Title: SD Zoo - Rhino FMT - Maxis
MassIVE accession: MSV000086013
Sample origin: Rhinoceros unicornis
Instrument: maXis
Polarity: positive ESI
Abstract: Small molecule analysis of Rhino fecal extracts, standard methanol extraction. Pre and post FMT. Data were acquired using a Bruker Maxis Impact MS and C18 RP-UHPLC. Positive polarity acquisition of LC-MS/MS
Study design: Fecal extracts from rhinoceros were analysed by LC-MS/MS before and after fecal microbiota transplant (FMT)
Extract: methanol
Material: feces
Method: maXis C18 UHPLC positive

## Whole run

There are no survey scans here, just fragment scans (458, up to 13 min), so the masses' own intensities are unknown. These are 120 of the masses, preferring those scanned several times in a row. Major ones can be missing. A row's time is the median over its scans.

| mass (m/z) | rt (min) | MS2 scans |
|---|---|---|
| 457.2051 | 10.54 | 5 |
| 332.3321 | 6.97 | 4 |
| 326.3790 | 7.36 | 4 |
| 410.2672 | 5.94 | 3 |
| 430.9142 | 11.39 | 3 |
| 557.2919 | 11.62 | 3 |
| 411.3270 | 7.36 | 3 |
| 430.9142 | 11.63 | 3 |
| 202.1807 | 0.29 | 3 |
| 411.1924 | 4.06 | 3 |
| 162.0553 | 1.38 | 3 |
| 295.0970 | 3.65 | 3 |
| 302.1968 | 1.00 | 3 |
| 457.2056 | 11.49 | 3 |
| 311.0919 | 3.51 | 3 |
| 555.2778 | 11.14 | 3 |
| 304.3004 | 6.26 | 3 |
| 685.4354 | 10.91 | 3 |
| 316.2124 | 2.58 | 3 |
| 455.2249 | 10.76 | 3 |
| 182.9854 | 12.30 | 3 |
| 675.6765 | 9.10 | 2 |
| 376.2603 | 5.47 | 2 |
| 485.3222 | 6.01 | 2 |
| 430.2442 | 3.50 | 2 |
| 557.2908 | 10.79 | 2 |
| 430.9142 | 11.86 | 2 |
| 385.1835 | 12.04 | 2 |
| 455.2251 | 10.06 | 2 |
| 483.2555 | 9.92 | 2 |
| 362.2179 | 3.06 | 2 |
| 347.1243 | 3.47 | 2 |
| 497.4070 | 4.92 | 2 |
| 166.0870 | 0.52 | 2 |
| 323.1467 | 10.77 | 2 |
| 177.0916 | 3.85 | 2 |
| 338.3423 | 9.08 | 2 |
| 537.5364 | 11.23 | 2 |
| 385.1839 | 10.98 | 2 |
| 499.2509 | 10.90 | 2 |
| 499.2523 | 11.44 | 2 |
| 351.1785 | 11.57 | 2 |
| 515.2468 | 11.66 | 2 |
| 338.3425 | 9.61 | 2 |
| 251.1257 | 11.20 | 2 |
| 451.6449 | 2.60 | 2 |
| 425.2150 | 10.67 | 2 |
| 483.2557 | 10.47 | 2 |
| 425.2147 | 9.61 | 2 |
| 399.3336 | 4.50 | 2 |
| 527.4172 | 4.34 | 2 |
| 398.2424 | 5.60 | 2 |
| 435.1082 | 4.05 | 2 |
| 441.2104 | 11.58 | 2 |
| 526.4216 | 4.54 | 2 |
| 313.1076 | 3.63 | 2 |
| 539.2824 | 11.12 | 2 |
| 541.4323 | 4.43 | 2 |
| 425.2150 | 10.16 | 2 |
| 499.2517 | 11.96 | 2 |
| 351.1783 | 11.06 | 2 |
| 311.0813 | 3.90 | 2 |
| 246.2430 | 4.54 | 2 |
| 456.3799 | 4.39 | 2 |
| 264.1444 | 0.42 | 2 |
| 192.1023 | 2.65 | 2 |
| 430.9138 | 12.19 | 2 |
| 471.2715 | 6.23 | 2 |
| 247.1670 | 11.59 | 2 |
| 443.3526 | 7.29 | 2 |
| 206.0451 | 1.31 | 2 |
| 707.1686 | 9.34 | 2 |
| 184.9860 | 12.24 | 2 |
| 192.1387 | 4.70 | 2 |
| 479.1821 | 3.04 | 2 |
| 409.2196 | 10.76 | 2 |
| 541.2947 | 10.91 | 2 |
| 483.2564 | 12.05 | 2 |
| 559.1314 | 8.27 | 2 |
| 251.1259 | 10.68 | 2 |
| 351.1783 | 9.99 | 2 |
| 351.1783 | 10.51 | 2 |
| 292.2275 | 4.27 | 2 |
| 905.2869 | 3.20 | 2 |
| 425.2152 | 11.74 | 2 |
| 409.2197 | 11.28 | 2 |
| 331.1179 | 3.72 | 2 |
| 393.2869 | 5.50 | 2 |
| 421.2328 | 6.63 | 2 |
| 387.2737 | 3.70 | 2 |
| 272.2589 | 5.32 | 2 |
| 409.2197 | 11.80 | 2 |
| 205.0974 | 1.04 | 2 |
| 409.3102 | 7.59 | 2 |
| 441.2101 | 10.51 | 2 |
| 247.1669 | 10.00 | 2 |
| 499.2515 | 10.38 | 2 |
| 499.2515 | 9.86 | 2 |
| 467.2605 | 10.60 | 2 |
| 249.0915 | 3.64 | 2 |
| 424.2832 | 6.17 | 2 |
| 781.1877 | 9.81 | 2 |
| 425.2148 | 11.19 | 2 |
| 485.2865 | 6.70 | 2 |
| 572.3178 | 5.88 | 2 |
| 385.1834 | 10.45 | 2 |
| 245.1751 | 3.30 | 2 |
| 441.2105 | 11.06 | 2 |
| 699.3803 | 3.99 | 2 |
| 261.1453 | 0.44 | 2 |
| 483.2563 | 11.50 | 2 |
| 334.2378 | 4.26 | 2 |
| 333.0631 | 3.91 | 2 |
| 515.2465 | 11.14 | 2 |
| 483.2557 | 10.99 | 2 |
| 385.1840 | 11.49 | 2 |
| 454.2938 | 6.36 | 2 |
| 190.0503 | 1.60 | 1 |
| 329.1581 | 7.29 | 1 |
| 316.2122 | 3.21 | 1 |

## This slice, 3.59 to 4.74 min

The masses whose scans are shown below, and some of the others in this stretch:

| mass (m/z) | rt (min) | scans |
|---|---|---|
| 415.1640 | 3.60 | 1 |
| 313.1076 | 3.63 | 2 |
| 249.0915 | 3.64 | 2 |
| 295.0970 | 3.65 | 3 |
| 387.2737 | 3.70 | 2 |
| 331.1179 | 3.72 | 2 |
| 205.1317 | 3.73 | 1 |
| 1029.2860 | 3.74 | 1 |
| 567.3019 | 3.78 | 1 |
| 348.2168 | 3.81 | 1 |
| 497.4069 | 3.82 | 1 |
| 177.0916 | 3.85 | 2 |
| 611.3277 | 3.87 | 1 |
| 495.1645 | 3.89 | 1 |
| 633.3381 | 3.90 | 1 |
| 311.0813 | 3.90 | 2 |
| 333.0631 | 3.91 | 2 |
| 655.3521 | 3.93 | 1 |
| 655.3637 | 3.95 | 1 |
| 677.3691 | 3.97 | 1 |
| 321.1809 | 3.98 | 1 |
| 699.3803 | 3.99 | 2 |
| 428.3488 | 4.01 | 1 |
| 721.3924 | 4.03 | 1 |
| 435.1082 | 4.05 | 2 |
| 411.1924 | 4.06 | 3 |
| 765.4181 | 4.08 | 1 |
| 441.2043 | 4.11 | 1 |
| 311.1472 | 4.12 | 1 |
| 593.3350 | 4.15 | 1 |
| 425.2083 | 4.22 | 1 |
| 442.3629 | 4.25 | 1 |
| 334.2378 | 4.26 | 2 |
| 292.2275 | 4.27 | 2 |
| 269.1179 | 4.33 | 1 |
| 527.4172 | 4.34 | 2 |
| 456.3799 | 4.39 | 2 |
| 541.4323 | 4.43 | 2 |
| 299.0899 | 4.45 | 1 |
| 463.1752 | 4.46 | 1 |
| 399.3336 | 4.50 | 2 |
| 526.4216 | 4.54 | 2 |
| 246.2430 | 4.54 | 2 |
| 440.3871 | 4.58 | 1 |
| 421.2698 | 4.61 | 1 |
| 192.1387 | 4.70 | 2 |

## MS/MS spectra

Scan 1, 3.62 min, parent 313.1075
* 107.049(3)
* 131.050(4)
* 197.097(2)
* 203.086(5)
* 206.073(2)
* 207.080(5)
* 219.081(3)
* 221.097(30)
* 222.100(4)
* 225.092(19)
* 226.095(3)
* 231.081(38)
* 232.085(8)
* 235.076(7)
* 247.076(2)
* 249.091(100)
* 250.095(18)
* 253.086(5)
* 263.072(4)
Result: Ion C18H17O5+, likely [M+H]+ of C18H16O5; structure open. (p = 0.97).
Peak formulas, by exact mass: 203.086 C16H11+ loss of C2H6O5 | 207.080 C15H11O+ loss of C3H6O4 | 221.097 C16H13O+ loss of C2H4O4 | 225.092 C15H13O2+ loss of C3H4O3 | 231.081 C17H11O+ | 235.076 C16H11O2+ loss of C2H6O3 | 249.091 C17H13O2+ loss of CH2O2 + H2O | 253.086 C16H13O3+ loss of C2H4O2 | 263.072 C17H11O3+

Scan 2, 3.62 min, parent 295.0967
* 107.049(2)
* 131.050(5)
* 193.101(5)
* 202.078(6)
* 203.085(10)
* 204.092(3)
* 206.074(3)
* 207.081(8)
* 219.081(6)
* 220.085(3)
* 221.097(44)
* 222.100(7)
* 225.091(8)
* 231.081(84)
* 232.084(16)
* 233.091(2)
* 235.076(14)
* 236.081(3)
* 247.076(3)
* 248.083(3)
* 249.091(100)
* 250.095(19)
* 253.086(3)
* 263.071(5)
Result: Ion formula C18H15O4+; adduct and structure open. (p = 1.00).
Peak formulas, by exact mass: 131.050 C9H7O+ loss of C9H8O3 | 193.101 C15H13+ loss of C3H2O4 | 203.085 C16H11+ loss of C2H4O4 | 207.081 C15H11O+ loss of C3H4O3 | 219.081 C16H11O+ loss of C2H4O3 | 221.097 C16H13O+ loss of C2H2O3 | 225.091 C15H13O2+ loss of C3H2O2 | 231.081 C17H11O+ loss of CH2O2 + H2O | 235.076 C16H11O2+ loss of C2H4O2 | 249.091 C17H13O2+ loss of CH2O2 | 263.071 C17H11O3+ loss of CH4O

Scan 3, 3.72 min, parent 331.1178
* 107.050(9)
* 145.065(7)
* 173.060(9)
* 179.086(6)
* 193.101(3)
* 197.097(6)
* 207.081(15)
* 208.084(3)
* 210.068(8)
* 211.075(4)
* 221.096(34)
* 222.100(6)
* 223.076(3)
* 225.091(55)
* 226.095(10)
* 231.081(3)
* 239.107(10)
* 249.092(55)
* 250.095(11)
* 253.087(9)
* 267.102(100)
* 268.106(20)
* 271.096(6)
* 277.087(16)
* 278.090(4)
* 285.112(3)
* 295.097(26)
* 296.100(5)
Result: Ion C18H19O6+, likely [M+H]+ of C18H18O6; structure open. (p = 1.00).
Peak formulas, by exact mass: 107.050 C7H7O+ | 145.065 C10H9O+ loss of C8H10O5 | 173.060 C11H9O2+ loss of C7H10O4 | 179.086 C14H11+ loss of C4H8O6 | 197.097 C14H13O+ loss of C4H6O5 | 207.081 C15H11O+ loss of C3H8O5 | 211.075 C14H11O2+ loss of C4H8O4 | 221.096 C16H13O+ loss of C2H6O5 | 225.091 C15H13O2+ loss of C3H6O4 | 239.107 C16H15O2+ loss of C2H4O4 | 249.092 C17H13O2+ | 253.087 C16H13O3+ loss of C2H6O3 | 267.102 C17H15O3+ loss of CH2O2 + H2O | 271.096 C16H15O4+ loss of C2H4O2 | 277.087 C18H13O3+ loss of 3 H2O | 295.097 C18H15O4+ loss of 2 H2O

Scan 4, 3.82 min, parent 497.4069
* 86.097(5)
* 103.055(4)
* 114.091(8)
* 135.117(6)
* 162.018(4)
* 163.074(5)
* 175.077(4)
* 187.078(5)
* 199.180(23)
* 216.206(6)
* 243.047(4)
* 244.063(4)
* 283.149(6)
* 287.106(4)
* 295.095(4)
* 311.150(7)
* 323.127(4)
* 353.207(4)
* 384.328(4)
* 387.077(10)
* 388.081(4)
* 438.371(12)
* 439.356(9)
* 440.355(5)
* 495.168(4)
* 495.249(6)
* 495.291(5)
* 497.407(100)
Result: Fragments with one fitting formula: 135.117 C10H15+, 103.055 C8H7+, 86.097 C5H12N+. Commonly read as 86.097 (leucine or isoleucine immonium), though other structures fit. Formula: undetermined. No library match.

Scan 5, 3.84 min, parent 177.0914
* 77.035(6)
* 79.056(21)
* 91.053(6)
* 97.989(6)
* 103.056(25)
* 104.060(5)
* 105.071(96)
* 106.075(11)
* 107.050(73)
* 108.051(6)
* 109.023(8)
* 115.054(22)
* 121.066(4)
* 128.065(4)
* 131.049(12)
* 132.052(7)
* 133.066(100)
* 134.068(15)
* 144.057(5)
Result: Best ion formula, uncertain: C11H13O2+. This spectrum alone may not be enough to confirm it. (p = 0.68).
Peak formulas, by exact mass: 105.071 C8H9+ loss of C3H4O2 | 107.050 C7H7O+ loss of C4H6O | 115.054 C9H7+ loss of C2H6O2 | 121.066 C8H9O+ loss of C3H4O | 131.049 C9H7O+ loss of C2H6O | 133.066 C9H9O+ loss of C2H4O

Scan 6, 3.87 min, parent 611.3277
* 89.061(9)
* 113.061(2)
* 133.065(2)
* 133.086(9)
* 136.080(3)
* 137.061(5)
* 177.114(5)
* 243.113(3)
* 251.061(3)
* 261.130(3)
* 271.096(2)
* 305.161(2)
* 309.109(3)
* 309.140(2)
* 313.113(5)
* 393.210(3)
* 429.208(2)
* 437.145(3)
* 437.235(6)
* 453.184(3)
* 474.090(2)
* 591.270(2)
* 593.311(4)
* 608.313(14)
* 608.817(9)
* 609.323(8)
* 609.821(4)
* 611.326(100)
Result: Fragments with one fitting formula: 113.061 C6H9O2+, 89.061 C4H9O2+. Commonly read as 89.061 (polyethylene glycol unit), though other structures fit. Formula: undetermined. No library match.

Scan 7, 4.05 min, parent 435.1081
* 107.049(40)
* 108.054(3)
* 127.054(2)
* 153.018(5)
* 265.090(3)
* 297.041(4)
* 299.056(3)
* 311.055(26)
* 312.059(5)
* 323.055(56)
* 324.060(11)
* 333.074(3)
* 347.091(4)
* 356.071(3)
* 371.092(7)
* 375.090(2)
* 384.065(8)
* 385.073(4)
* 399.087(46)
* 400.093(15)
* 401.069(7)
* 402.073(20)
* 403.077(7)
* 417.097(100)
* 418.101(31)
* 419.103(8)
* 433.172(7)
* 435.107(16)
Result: Ion C24H19O8+, likely [M+H]+ of C24H18O8; structure open. (p = 0.94).
Peak formulas, by exact mass: 107.049 C7H7O+ | 153.018 C7H5O4+ | 297.041 C16H9O6+ loss of C8H10O2 | 311.055 C17H11O6+ loss of C7H8O2 | 323.055 C18H11O6+ loss of C6H8O2 | 371.092 C23H15O5+ loss of CH2O2 + H2O | 399.087 C24H15O6+ loss of 2 H2O | 401.069 C23H13O7+ | 402.073 C23H14O7+• | 417.097 C24H17O7+ loss of H2O | 435.107 C24H19O8+ (precursor)

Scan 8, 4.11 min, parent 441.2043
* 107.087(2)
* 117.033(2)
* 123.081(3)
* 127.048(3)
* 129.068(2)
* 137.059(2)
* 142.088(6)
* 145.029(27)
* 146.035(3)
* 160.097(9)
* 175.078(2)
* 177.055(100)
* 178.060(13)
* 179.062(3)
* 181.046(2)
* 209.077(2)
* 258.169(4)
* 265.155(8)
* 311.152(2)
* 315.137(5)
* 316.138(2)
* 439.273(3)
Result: [M+H]+ of C24H28N2O6, probably Diferuloyl putrescine, COc1cc(C=CC(=O)NCCCCNC(=O)C=Cc2ccc(O)c(OC)c2)ccc1O. (p = 0.80). Likely class: Cinnamic acids and derivatives.
Chance of each structure for C24H28N2O6 [M+H]+: Diferuloyl putrescine, COc1cc(C=CC(=O)NCCCCNC(=O)C=Cc2ccc(O)c(OC)c2)ccc1O, p=80% | not listed, p=20%
Peak formulas, by exact mass: 142.088 C7H12NO2+ | 145.029 C9H5O2+ | 160.097 C7H14NO3+ | 177.055 C10H9O3+ feruloyl acylium | 265.155 C14H21N2O3+ loss of C10H8O3

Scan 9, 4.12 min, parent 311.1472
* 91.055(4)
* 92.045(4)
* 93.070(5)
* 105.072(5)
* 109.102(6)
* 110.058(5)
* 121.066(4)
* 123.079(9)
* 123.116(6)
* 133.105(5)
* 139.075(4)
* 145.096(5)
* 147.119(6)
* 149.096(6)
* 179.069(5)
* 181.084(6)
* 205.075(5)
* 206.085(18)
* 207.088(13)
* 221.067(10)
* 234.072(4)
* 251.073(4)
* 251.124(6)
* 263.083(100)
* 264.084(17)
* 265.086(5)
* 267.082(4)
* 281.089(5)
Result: Best ion formula, uncertain: C14H24NaO6+. This spectrum alone may not be enough to confirm it. Some main peaks are unassigned, so the spectrum may be mixed.

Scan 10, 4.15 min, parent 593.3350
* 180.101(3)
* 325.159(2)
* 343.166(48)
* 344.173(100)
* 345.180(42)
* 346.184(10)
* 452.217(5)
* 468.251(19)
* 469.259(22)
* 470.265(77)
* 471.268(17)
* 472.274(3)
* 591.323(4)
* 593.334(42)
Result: Ion C33H45N4O6+, likely [M+H]+ of C33H44N4O6; structure open. (p = 0.97). Likely class: Tetrapyrroles and derivatives.
Chance of each structure for C33H44N4O6 [M+H]+: Urobilinogen, CCC1=C(C)C(Cc2[nH]c(Cc3[nH]c(CC4NC(=O)C(C)=C4CC)c(C)c3CCC(=O)O)c(CCC(=O)O)c2C)NC1=O, p=49% | CCC1=C(C)C(Cc2[nH]c(Cc3[nH]c(CC4NC(=O)C(CC)=C4C)c(C)c3CCC(=O)O)c(CCC(=O)O)c2C)NC1=O, p=3% | CCC=C(C)C(Cc1[nH]c(C=C2N=C(CC3NC(=O)C(C)=C3CC)C(C)=C2CCC(=O)O)c(CCC(=O)O)c1C)NC=O, p=3% | not listed, p=45%
Peak formulas, by exact mass: 343.166 C19H23N2O4+ | 344.173 C19H24N2O4+• | 468.251 C26H34N3O5+ loss of C7H11NO | 470.265 C26H36N3O5+ loss of C7H9NO | 593.334 C33H45N4O6+ (precursor)

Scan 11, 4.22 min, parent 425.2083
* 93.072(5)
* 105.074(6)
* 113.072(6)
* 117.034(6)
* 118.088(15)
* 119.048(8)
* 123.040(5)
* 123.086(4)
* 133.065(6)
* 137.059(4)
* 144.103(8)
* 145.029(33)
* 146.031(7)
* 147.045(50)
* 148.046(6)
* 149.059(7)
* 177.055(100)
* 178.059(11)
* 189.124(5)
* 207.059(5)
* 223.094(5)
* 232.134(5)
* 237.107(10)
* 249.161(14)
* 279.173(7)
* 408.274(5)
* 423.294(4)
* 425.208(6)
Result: Ion C24H29N2O5+, likely [M+H]+ of C24H28N2O5; structure open. (p = 0.90). Likely class: Cinnamic acids and derivatives.
Chance of each structure for C24H28N2O5 [M+H]+: COc1cc(C=CC(=O)NCCCCCNC(=O)C=Cc2ccc(O)cc2)ccc1O (in silico), p=22% | not listed, p=78%
Peak formulas, by exact mass: 117.034 C8H5O+ | 133.065 C9H9O+ | 144.103 C7H14NO2+ | 145.029 C9H5O2+ | 147.045 C9H7O2+ | 177.055 C10H9O3+ | 189.124 C8H17N2O3+ | 232.134 C14H18NO2+ loss of C10H11NO3 | 249.161 C14H21N2O2+ loss of C10H8O3 | 425.208 C24H29N2O5+ (precursor)

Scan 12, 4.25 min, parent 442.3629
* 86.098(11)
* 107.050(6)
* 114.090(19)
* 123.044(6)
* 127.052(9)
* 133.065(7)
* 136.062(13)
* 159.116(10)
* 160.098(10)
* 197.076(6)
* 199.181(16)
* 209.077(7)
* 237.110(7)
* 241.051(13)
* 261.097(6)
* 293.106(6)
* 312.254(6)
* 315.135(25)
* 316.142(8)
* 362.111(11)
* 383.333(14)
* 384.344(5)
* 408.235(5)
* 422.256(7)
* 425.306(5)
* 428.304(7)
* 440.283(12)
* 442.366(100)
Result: Fragments with one fitting formula: 160.098 C7H14NO3+. Formula: undetermined. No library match.

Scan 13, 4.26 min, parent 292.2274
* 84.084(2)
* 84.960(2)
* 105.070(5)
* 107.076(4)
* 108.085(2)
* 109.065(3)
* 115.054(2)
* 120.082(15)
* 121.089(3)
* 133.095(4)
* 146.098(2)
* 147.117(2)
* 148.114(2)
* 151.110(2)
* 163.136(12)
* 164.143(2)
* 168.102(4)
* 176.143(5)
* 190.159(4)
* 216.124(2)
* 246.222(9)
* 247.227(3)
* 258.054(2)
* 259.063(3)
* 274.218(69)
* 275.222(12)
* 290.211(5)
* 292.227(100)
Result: Ion C18H30NO2+, likely [M+H]+ of C18H29NO2; structure open. (p = 0.96).
Peak formulas, by exact mass: 105.070 C8H9+ loss of C10H21NO2 | 109.065 C7H9O+ loss of C11H21NO | 120.082 C8H10N+ loss of C10H20O2 | 163.136 C11H17N+• | 168.102 C9H14NO2+ loss of C9H16 | 190.159 C13H20N+ loss of C5H10O2 | 246.222 C17H28N+ loss of CH2O2 | 274.218 C18H28NO+ loss of H2O | 292.227 C18H30NO2+ (precursor)

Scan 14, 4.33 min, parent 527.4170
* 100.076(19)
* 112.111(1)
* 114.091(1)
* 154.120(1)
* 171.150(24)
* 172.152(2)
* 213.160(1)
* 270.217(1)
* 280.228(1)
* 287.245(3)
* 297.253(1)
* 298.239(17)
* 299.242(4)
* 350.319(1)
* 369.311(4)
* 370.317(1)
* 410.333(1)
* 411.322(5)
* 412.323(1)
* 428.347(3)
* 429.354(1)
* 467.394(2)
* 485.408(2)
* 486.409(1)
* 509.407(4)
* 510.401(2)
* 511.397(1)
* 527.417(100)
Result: Ion C28H55N4O5+, likely [M+H]+ of C28H54N4O5; structure open. (p = 0.96). Likely class: Fatty Acyls.
Peak formulas, by exact mass: 100.076 C5H10NO+ | 112.111 C7H14N+ | 171.150 C9H19N2O+ | 213.160 C11H21N2O2+ | 280.228 C17H30NO2+ | 287.245 C14H31N4O2+ | 298.239 C17H32NO3+ | 369.311 C21H41N2O3+ loss of C7H14N2O2 | 411.322 C23H43N2O4+ loss of C5H12N2O | 485.408 C26H53N4O4+ loss of C2H2O | 509.407 C28H53N4O4+ loss of H2O | 527.417 C28H55N4O5+ (precursor)

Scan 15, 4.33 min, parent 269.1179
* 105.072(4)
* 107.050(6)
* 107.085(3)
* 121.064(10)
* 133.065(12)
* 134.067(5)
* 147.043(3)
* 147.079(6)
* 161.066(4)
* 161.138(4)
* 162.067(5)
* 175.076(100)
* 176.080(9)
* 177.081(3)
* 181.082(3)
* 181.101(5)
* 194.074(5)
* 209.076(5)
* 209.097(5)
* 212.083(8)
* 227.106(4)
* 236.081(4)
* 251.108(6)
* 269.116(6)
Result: Ion formula C17H17O3+; adduct and structure open. (p = 1.00).
Peak formulas, by exact mass: 107.050 C7H7O+ loss of C10H10O2 | 121.064 C8H9O+ loss of C9H8O2 | 133.065 C9H9O+ loss of C8H8O2 | 175.076 C11H11O2+ loss of C6H6O | 181.101 C14H13+ loss of C3H4O3 | 209.097 C15H13O+ loss of C2H4O2 | 251.108 C17H15O2+ loss of H2O | 269.116 C17H17O3+ (precursor)

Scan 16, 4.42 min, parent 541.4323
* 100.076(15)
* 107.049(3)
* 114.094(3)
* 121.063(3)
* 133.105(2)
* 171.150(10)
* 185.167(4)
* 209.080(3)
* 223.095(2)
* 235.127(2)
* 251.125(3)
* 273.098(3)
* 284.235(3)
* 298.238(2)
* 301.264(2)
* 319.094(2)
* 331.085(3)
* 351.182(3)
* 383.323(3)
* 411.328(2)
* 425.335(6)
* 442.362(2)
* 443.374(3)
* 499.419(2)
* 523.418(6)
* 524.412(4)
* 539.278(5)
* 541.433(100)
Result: Fragments with one fitting formula: 171.150 C9H19N2O+, 100.076 C5H10NO+. Formula: undetermined. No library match.

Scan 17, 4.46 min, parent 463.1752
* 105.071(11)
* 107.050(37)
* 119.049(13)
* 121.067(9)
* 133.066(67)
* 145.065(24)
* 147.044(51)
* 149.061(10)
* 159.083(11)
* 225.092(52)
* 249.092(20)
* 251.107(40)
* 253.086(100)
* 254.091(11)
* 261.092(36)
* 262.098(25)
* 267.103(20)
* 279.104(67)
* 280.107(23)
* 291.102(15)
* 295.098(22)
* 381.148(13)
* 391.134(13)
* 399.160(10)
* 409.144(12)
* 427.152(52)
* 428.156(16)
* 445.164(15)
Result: Ion formula C27H27O7+; adduct and structure open. (p = 0.95).
Peak formulas, by exact mass: 105.071 C8H9+ | 107.050 C7H7O+ | 119.049 C8H7O+ | 133.066 C9H9O+ | 145.065 C10H9O+ | 147.044 C9H7O2+ | 149.061 C9H9O2+ | 225.092 C15H13O2+ | 249.092 C17H13O2+ | 251.107 C17H15O2+ | 253.086 C16H13O3+ | 261.092 C18H13O2+ | 267.103 C17H15O3+ loss of C10H12O4 | 291.102 C19H15O3+ loss of C8H12O4 | 295.098 C18H15O4+ loss of C9H12O3 | 381.148 C26H21O3+ | 391.134 C27H19O3+ | 399.160 C26H23O4+ loss of CH2O2 + H2O | 409.144 C27H21O4+ loss of 3 H2O | 445.164 C27H25O6+ loss of H2O

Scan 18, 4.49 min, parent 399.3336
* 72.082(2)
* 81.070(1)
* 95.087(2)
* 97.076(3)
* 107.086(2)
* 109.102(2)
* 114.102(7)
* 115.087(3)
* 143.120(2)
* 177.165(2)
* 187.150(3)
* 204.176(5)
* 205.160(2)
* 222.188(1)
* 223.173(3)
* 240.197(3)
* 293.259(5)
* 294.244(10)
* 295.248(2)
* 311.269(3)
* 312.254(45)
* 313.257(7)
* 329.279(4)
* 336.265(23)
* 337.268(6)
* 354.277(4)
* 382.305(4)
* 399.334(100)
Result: Ion C21H43N4O3+, likely [M+H]+ of C21H42N4O3; structure open. (p = 0.77).
Peak formulas, by exact mass: 72.082 C4H10N+ | 97.076 C5H9N2+ | 109.102 C8H13+ | 114.102 C5H12N3+ | 115.087 C5H11N2O+ | 177.165 C13H21+ | 204.176 C14H22N+ | 240.197 C14H26NO2+ loss of C7H17N3O | 293.259 C18H33N2O+ loss of C3H10N2O2 | 294.244 C18H32NO2+ loss of C3H11N3O | 311.269 C18H35N2O2+ loss of C3H8N2O | 312.254 C18H34NO3+ loss of C3H9N3 | 329.279 C18H37N2O3+ loss of C3H6N2 | 336.265 C19H34N3O2+ | 354.277 C19H36N3O3+ loss of C2H7N | 399.334 C21H43N4O3+ (precursor)

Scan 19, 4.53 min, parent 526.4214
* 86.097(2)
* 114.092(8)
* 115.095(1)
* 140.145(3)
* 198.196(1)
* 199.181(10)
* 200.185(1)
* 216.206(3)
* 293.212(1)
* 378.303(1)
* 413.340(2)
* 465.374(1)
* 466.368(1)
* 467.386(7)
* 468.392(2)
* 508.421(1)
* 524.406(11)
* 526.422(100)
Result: Fragments with one fitting formula: 114.092 C6H12NO+, 86.097 C5H12N+. Commonly read as 86.097 (leucine or isoleucine immonium), though other structures fit. Tentative formulas, best first: C29H56N3O5+ 0.12. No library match.

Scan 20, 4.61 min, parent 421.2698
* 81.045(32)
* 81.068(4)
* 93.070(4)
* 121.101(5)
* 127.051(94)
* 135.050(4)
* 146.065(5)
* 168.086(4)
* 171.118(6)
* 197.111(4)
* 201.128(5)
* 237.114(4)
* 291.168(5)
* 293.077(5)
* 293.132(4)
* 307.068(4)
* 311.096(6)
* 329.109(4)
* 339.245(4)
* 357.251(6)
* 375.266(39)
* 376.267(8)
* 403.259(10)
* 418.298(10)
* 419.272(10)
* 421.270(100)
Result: Ion formula C23H37N2O5+; adduct and structure open. (p = 0.93).
Peak formulas, by exact mass: 81.045 C4H5N2+ | 93.070 C7H9+ | 121.101 C9H13+ | 127.051 C5H7N2O2+ | 171.118 C13H15+ | 201.128 C14H17O+ | 339.245 C22H31N2O+ | 375.266 C22H35N2O3+ loss of CH2O2 | 403.259 C23H35N2O4+ loss of H2O | 421.270 C23H37N2O5+ (precursor)

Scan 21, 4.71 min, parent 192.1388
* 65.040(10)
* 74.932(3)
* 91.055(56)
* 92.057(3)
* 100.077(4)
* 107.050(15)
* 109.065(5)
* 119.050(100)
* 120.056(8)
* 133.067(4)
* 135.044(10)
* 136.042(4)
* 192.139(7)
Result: Ion formula C12H18NO+; adduct and structure open. (p = 1.00). Likely class: Benzene and substituted derivatives.
Peak formulas, by exact mass: 91.055 C7H7+ loss of C5H11NO | 100.077 C5H10NO+ loss of C7H8 | 107.050 C7H7O+ loss of C5H11N | 109.065 C7H9O+ loss of C5H9N | 119.050 C8H7O+ loss of C4H11N | 192.139 C12H18NO+ (precursor)

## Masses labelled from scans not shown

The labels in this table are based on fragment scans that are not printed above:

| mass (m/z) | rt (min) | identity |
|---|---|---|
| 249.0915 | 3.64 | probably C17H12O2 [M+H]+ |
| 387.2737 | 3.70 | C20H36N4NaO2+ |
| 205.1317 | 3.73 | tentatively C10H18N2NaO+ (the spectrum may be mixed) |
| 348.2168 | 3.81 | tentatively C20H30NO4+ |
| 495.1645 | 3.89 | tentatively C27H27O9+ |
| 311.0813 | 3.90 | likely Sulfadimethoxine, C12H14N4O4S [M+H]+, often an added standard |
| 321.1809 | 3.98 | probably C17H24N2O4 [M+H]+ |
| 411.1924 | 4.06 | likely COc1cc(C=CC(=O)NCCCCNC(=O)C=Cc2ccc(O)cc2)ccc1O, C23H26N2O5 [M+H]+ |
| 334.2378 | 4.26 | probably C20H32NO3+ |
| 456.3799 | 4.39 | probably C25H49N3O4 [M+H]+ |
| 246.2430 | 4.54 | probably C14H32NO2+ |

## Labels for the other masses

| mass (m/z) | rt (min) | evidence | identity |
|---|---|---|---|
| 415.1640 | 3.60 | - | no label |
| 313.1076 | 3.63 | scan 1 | probably C18H16O5 [M+H]+ |
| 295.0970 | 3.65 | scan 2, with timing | probably [M+H-2H2O]+ of the molecule that gives 331.1179 (C18H18O6) |
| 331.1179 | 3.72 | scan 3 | probably C18H18O6 [M+H]+ |
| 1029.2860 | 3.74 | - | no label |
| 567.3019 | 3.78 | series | probably an ethoxylated polymer, in a series with steps of C2H4O |
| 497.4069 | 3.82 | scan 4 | no label |
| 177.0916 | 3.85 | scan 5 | tentatively C11H13O2+ |
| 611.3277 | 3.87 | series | probably an ethoxylated polymer, in a series with steps of C2H4O |
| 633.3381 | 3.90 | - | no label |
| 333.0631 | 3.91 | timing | probably [M+Na]+ of the molecule that gives 311.0813 (likely Sulfadimethoxine), often an added standard |
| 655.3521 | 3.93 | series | probably an ethoxylated polymer, in a series with steps of C2H4O |
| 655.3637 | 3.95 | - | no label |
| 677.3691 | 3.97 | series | probably an ethoxylated polymer, in a series with steps of C2H4O |
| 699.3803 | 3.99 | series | probably an ethoxylated polymer, in a series with steps of C2H4O |
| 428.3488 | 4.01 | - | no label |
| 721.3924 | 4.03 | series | probably an ethoxylated polymer, in a series with steps of C2H4O |
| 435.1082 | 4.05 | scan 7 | probably C24H18O8 [M+H]+ |
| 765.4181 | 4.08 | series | probably an ethoxylated polymer, in a series with steps of C2H4O |
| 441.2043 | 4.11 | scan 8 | likely Diferuloyl putrescine, C24H28N2O6 [M+H]+ |
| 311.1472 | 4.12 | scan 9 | tentatively C14H24NaO6+ (the spectrum may be mixed) |
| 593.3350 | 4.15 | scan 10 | probably C33H44N4O6 [M+H]+ |
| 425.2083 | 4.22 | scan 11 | probably C24H28N2O5 [M+H]+ |
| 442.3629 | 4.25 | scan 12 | no label |
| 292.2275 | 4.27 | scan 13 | probably C18H29NO2 [M+H]+ |
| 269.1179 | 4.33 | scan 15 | C17H17O3+ |
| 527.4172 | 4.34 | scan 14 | probably C28H54N4O5 [M+H]+ |
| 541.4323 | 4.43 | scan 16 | no label |
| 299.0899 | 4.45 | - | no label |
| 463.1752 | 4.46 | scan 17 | C27H27O7+ |
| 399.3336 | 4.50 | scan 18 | probably C21H42N4O3 [M+H]+ |
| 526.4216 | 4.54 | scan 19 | no label |
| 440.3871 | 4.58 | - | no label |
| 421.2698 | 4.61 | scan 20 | C23H37N2O5+ |
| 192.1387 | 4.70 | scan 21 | C12H18NO+ |

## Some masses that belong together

- At 3.72 min, 2 masses probably come from one molecule, C18H18O6: 331.1179 [M+H]+ and 295.0970 [M+H-2H2O]+.
- At 3.90 min, 2 masses probably come from one molecule, likely Sulfadimethoxine (C12H14N4O4S), often an added standard: 311.0813 [M+H]+ and 333.0631 [M+Na]+.